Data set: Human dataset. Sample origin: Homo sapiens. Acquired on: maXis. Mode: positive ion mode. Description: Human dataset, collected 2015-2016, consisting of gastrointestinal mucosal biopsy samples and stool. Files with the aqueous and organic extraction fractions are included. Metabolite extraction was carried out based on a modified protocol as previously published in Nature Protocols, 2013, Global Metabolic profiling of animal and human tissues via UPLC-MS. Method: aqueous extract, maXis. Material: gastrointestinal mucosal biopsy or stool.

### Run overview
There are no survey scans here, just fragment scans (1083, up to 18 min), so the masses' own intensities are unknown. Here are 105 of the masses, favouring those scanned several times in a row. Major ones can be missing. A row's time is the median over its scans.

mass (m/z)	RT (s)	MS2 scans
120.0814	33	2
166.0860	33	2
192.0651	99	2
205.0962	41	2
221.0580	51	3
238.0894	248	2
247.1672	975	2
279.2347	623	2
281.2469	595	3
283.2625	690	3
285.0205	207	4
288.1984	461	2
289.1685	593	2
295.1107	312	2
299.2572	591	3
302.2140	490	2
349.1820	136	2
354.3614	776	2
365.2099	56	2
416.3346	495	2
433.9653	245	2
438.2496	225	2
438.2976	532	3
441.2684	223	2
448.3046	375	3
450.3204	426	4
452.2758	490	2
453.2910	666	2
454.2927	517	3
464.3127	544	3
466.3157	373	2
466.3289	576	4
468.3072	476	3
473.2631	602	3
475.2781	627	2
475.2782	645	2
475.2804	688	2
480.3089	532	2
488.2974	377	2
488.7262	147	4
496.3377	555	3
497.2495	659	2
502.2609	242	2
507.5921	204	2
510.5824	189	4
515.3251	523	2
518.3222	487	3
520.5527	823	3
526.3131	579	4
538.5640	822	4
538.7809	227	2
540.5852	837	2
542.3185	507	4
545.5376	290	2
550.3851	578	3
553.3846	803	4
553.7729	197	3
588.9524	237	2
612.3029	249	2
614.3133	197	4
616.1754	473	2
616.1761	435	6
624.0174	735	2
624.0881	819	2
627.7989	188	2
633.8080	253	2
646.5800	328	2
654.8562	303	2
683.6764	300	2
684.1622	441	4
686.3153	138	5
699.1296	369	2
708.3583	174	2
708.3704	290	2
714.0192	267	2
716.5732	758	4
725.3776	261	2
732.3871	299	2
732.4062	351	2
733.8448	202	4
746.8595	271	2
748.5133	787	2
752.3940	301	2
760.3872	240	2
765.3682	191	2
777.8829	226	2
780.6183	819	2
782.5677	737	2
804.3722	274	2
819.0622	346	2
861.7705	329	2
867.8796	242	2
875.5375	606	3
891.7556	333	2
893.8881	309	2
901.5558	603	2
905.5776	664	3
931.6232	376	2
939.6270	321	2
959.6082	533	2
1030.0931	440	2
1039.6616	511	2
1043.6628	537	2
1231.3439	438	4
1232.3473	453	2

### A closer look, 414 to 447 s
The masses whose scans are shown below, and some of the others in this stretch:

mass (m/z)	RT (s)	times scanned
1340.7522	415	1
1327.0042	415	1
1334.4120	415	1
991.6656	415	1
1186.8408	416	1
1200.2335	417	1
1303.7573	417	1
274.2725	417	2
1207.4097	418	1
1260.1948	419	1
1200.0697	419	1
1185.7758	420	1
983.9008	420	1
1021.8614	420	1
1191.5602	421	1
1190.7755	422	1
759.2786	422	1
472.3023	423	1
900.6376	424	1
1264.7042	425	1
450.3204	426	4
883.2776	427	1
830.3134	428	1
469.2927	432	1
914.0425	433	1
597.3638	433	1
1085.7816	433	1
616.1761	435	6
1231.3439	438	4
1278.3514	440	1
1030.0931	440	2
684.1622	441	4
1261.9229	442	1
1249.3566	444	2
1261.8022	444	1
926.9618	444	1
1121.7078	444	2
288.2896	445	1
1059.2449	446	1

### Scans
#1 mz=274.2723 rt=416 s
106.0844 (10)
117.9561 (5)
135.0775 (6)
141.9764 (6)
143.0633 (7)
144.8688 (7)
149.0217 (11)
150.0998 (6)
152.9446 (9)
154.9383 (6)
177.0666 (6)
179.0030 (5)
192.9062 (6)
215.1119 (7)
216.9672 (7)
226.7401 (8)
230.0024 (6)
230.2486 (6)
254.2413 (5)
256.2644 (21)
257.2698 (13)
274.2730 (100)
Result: Ion formula probably C16H36NO2+.

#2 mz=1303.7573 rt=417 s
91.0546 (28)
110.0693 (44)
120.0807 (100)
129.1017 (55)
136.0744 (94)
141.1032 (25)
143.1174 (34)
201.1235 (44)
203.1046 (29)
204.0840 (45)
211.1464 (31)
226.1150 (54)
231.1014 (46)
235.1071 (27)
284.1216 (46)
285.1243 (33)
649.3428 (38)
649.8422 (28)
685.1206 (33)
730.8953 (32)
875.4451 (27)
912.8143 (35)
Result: Small ions: 91.0546 C7H7+. Formula: undetermined. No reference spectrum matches.

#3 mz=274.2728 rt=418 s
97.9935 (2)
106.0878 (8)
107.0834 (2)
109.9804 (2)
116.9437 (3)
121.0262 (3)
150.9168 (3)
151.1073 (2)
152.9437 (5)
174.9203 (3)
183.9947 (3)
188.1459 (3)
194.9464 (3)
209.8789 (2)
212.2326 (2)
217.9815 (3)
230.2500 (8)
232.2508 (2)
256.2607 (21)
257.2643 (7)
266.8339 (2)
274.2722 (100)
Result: Ion formula probably C16H36NO2+.

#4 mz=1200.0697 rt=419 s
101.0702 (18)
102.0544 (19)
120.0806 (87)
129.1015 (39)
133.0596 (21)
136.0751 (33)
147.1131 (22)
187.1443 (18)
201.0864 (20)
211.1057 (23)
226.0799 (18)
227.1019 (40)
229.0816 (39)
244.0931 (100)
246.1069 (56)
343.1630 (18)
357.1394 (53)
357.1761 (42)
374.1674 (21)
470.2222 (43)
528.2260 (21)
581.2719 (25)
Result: Small ions: 102.0544 C4H8NO2+, 101.0702 C4H9N2O+. Formula: undetermined. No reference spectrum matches.

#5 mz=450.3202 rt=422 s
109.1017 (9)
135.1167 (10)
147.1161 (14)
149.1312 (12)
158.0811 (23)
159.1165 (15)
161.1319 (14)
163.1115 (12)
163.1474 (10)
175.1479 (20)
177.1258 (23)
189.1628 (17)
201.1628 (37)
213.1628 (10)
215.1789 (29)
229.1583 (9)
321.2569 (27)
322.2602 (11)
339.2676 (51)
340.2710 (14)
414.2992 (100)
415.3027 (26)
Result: [M+H]+ of C26H43NO5; best candidate, uncertain: Glycoursodeoxycholic acid, CC(CCC(=O)NCC(=O)O)C1CCC2C3C(O)CC4CC(O)CCC4(C)C3CCC12C.
Possible structures for C26H43NO5 [M+H]+ (probability): Glycoursodeoxycholic acid, CC(CCC(=O)NCC(=O)O)C1CCC2C3C(O)CC4CC(O)CCC4(C)C3CCC12C, p=68%; glycodeoxycholic acid, CC(CCC(=O)NCC(=O)O)C1CCC2C3CCC4CC(O)CCC4(C)C3CC(O)C12C, p=3%; none of these, p=29%
Assigned peaks: m/z 109.1017 C8H13+; m/z 135.1167 C10H15+; m/z 147.1161 C11H15+; m/z 149.1312 C11H17+; m/z 158.0811 C7H12NO3+; m/z 159.1165 C12H15+; m/z 161.1319 C12H17+; m/z 163.1115 C11H15O+; m/z 163.1474 C12H19+; m/z 175.1479 C13H19+; m/z 177.1258 C12H17O+; m/z 189.1628 C14H21+; m/z 201.1628 C15H21+; m/z 213.1628 C16H21+; m/z 215.1789 C16H23+; m/z 229.1583 C16H21O+; m/z 321.2569 C24H33+; m/z 339.2676 C24H35O+; m/z 414.2992 C26H40NO3+

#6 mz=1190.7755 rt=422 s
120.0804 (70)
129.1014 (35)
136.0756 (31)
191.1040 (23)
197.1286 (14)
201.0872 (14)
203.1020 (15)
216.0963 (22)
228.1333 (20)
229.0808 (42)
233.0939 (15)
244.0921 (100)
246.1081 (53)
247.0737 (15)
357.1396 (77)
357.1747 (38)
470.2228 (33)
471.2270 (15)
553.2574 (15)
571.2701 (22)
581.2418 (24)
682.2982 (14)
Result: Formula: undetermined. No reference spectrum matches.

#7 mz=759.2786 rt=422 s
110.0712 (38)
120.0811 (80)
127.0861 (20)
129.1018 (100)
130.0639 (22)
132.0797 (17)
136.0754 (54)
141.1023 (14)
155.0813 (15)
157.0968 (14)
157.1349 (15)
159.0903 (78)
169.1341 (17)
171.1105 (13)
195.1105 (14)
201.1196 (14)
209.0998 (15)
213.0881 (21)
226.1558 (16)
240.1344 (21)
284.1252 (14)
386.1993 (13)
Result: Small ions: 157.1349 C8H17N2O+. Formula: undetermined. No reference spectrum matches.

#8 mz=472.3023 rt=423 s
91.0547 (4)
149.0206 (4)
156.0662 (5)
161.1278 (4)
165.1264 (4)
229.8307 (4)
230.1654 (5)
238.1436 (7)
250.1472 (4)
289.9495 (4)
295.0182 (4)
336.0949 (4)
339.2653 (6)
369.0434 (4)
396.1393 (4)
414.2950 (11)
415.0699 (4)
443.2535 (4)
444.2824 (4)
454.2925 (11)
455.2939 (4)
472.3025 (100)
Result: Comes out with scan 5, and together they fit one molecule, C26H43NO5, as [M+H]+ there and [M+Na]+ here. So this ion is probably C26H43NNaO5+.

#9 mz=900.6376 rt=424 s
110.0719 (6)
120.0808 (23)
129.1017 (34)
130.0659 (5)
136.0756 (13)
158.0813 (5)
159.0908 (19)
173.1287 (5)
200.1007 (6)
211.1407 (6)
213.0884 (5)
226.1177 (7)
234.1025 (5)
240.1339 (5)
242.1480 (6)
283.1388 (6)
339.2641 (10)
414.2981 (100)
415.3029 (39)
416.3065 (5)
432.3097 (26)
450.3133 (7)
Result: The ion is C52H87N2O10+. The selected precursor is its M+1 isotope peak.

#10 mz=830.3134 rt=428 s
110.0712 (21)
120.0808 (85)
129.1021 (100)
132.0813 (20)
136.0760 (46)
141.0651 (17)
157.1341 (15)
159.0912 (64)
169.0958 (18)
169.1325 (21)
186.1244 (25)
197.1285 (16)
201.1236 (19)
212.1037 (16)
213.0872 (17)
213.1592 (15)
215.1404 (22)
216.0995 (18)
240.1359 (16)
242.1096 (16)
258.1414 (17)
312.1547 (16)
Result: Small ions: 132.0813 C9H10N+. Formula: undetermined. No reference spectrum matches.

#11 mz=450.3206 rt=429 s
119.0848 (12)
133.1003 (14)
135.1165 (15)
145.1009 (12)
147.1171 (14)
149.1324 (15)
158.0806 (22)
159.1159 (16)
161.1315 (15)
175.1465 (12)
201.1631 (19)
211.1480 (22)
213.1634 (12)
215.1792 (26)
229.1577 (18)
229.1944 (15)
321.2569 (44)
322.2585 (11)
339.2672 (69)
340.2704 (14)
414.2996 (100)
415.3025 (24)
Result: [M+H]+ of C26H43NO5; best candidate, uncertain: Glycoursodeoxycholic acid, CC(CCC(=O)NCC(=O)O)C1CCC2C3C(O)CC4CC(O)CCC4(C)C3CCC12C.
Possible structures for C26H43NO5 [M+H]+ (probability): Glycoursodeoxycholic acid, CC(CCC(=O)NCC(=O)O)C1CCC2C3C(O)CC4CC(O)CCC4(C)C3CCC12C, p=67%; glycodeoxycholic acid, CC(CCC(=O)NCC(=O)O)C1CCC2C3CCC4CC(O)CCC4(C)C3CC(O)C12C, p=3%; none of these, p=30%
Assigned peaks: m/z 119.0848 C9H11+; m/z 133.1003 C10H13+; m/z 135.1165 C10H15+; m/z 145.1009 C11H13+; m/z 147.1171 C11H15+; m/z 149.1324 C11H17+; m/z 158.0806 C7H12NO3+; m/z 159.1159 C12H15+; m/z 161.1315 C12H17+; m/z 175.1465 C13H19+; m/z 201.1631 C15H21+; m/z 211.1480 C16H19+; m/z 213.1634 C16H21+; m/z 215.1792 C16H23+; m/z 229.1577 C16H21O+; m/z 229.1944 C17H25+; m/z 321.2569 C24H33+; m/z 339.2672 C24H35O+; m/z 414.2996 C26H40NO3+

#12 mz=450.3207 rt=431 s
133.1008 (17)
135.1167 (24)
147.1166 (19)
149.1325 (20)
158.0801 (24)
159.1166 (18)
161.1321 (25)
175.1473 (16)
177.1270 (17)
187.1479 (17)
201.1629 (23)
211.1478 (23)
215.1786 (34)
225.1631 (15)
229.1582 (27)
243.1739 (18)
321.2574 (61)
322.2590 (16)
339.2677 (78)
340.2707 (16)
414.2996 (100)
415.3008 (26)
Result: [M+H]+ of C26H43NO5; best candidate, uncertain: Glycoursodeoxycholic acid, CC(CCC(=O)NCC(=O)O)C1CCC2C3C(O)CC4CC(O)CCC4(C)C3CCC12C. Likely class: Steroids and steroid derivatives.
Possible structures for C26H43NO5 [M+H]+ (probability): Glycoursodeoxycholic acid, CC(CCC(=O)NCC(=O)O)C1CCC2C3C(O)CC4CC(O)CCC4(C)C3CCC12C, p=67%; glycodeoxycholic acid, CC(CCC(=O)NCC(=O)O)C1CCC2C3CCC4CC(O)CCC4(C)C3CC(O)C12C, p=3%; none of these, p=30%
Assigned peaks: m/z 133.1008 C10H13+; m/z 135.1167 C10H15+; m/z 147.1166 C11H15+; m/z 149.1325 C11H17+; m/z 158.0801 C7H12NO3+; m/z 159.1166 C12H15+; m/z 161.1321 C12H17+; m/z 175.1473 C13H19+; m/z 177.1270 C12H17O+; m/z 187.1479 C14H19+; m/z 201.1629 C15H21+; m/z 211.1478 C16H19+; m/z 215.1786 C16H23+; m/z 225.1631 C17H21+; m/z 229.1582 C16H21O+; m/z 243.1739 C17H23O+; m/z 321.2574 C24H33+; m/z 339.2677 C24H35O+; m/z 414.2996 C26H40NO3+

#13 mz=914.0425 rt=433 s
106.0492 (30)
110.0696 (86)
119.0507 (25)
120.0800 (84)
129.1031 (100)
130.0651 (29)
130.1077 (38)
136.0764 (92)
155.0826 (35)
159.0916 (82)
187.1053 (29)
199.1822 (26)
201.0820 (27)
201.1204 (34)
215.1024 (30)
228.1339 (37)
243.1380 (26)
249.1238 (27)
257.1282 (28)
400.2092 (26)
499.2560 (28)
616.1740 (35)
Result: Small ions: 106.0492 C3H8NO3+. Formula: undetermined. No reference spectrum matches.

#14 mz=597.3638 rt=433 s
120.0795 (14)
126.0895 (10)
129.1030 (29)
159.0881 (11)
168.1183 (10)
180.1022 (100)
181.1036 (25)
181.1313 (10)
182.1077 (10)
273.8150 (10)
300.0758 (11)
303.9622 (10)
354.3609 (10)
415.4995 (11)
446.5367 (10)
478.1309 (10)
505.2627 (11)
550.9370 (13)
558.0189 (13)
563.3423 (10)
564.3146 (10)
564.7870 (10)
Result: [M+H]+ of C33H48N4O6; best candidate, uncertain: Stercobilinogen, CCC1C(=O)NC(Cc2[nH]c(Cc3[nH]c(CC4NC(=O)C(C)C4CC)c(C)c3CCC(=O)O)c(CCC(=O)O)c2C)C1C. A better scan would help confirm this.
Possible structures for C33H48N4O6 [M+H]+ (probability): Stercobilinogen, CCC1C(=O)NC(Cc2[nH]c(Cc3[nH]c(CC4NC(=O)C(C)C4CC)c(C)c3CCC(=O)O)c(CCC(=O)O)c2C)C1C, p=66%; none of these, p=34%
Assigned peaks: m/z 159.0881 C5H11N4O2+; m/z 180.1022 C10H14NO2+; m/z 300.0758 C18H10N3O2+

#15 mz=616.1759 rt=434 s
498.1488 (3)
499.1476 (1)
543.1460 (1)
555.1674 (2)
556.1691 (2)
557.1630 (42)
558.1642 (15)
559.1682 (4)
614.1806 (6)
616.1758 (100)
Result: Ranked ion formulas (unconfirmed): C28H30N3O13+, score 0.08. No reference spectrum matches.

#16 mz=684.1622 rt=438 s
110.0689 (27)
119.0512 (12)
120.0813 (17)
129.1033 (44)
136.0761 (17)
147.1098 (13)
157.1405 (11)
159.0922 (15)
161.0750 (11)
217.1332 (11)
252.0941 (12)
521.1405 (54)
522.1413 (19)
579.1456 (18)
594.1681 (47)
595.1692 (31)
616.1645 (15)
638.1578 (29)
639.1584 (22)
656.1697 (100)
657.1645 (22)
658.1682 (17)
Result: Precursor loses CO to 656.1697, CH2O2 to 638.1578. Formula: undetermined. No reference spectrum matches.

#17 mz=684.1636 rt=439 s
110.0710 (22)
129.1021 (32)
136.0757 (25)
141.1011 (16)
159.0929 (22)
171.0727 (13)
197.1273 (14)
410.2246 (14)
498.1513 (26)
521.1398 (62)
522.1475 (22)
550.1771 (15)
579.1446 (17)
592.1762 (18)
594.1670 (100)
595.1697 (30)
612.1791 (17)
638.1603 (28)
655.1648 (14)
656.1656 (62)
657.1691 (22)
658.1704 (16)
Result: Precursor loses CO to 656.1656, CH2O2 to 638.1603. Formula: undetermined. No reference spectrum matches.

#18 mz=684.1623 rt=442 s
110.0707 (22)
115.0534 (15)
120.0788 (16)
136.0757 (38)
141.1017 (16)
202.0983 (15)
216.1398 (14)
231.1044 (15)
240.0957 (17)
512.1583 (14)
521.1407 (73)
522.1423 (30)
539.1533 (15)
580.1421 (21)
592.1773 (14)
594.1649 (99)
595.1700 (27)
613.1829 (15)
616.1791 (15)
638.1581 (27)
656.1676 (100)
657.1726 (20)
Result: Precursor loses CO to 656.1676, CH2O2 to 638.1581. Formula: undetermined. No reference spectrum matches.

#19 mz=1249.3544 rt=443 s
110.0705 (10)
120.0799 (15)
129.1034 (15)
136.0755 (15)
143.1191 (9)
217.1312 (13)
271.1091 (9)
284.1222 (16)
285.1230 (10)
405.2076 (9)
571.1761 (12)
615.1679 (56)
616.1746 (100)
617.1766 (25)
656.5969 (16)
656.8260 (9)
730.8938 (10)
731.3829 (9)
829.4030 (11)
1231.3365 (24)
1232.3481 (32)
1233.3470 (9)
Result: Precursor loses H2O to 1231.3365. Small ions: 143.1191 C7H15N2O+. Formula: undetermined. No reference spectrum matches.

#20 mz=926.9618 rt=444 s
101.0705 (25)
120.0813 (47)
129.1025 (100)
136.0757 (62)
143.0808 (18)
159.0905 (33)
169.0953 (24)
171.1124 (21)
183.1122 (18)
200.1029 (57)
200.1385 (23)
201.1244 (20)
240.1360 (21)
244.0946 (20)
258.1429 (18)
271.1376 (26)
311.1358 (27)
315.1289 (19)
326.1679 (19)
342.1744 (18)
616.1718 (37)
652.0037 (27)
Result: Small ions: 101.0705 C4H9N2O+. Formula: undetermined. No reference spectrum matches.

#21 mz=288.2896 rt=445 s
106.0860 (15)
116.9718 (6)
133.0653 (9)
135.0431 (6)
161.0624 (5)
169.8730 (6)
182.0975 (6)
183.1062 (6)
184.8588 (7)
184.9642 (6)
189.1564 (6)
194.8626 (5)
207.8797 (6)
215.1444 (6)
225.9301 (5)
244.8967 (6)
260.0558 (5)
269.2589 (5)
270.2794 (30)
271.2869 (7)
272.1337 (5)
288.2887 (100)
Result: Ion formula probably C17H38NO2+.

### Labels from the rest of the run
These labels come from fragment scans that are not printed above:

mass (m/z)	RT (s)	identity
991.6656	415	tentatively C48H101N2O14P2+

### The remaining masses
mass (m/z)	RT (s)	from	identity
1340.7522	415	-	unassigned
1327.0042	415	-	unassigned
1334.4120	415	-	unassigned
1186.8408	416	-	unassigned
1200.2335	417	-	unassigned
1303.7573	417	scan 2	unassigned
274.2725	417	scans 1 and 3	tentatively C16H36NO2+
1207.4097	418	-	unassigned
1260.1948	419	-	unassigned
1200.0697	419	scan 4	unassigned
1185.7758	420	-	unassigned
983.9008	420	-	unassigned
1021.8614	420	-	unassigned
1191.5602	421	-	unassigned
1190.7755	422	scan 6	unassigned
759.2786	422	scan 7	unassigned
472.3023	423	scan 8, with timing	probably [M+Na]+ of the molecule that gives 450.3204 (tentatively Glycoursodeoxycholic acid)
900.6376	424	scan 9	perhaps an isotope peak of C52H87N2O10+
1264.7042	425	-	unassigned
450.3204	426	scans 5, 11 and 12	tentatively Glycoursodeoxycholic acid, C26H43NO5 [M+H]+
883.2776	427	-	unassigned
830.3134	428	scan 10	unassigned
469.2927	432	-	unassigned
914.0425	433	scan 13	unassigned
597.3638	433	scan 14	tentatively Stercobilinogen, C33H48N4O6 [M+H]+
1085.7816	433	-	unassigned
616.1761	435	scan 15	unassigned
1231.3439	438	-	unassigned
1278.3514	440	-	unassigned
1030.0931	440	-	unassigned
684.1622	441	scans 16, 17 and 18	unassigned
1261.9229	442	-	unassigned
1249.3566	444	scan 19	unassigned
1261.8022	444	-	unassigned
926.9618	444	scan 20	unassigned
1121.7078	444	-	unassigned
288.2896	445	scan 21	tentatively C17H38NO2+
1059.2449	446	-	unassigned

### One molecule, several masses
- At 426 s, 2 masses probably come from one molecule, tentatively Glycoursodeoxycholic acid (C26H43NO5): 450.3204 [M+H]+ and 472.3023 [M+Na]+.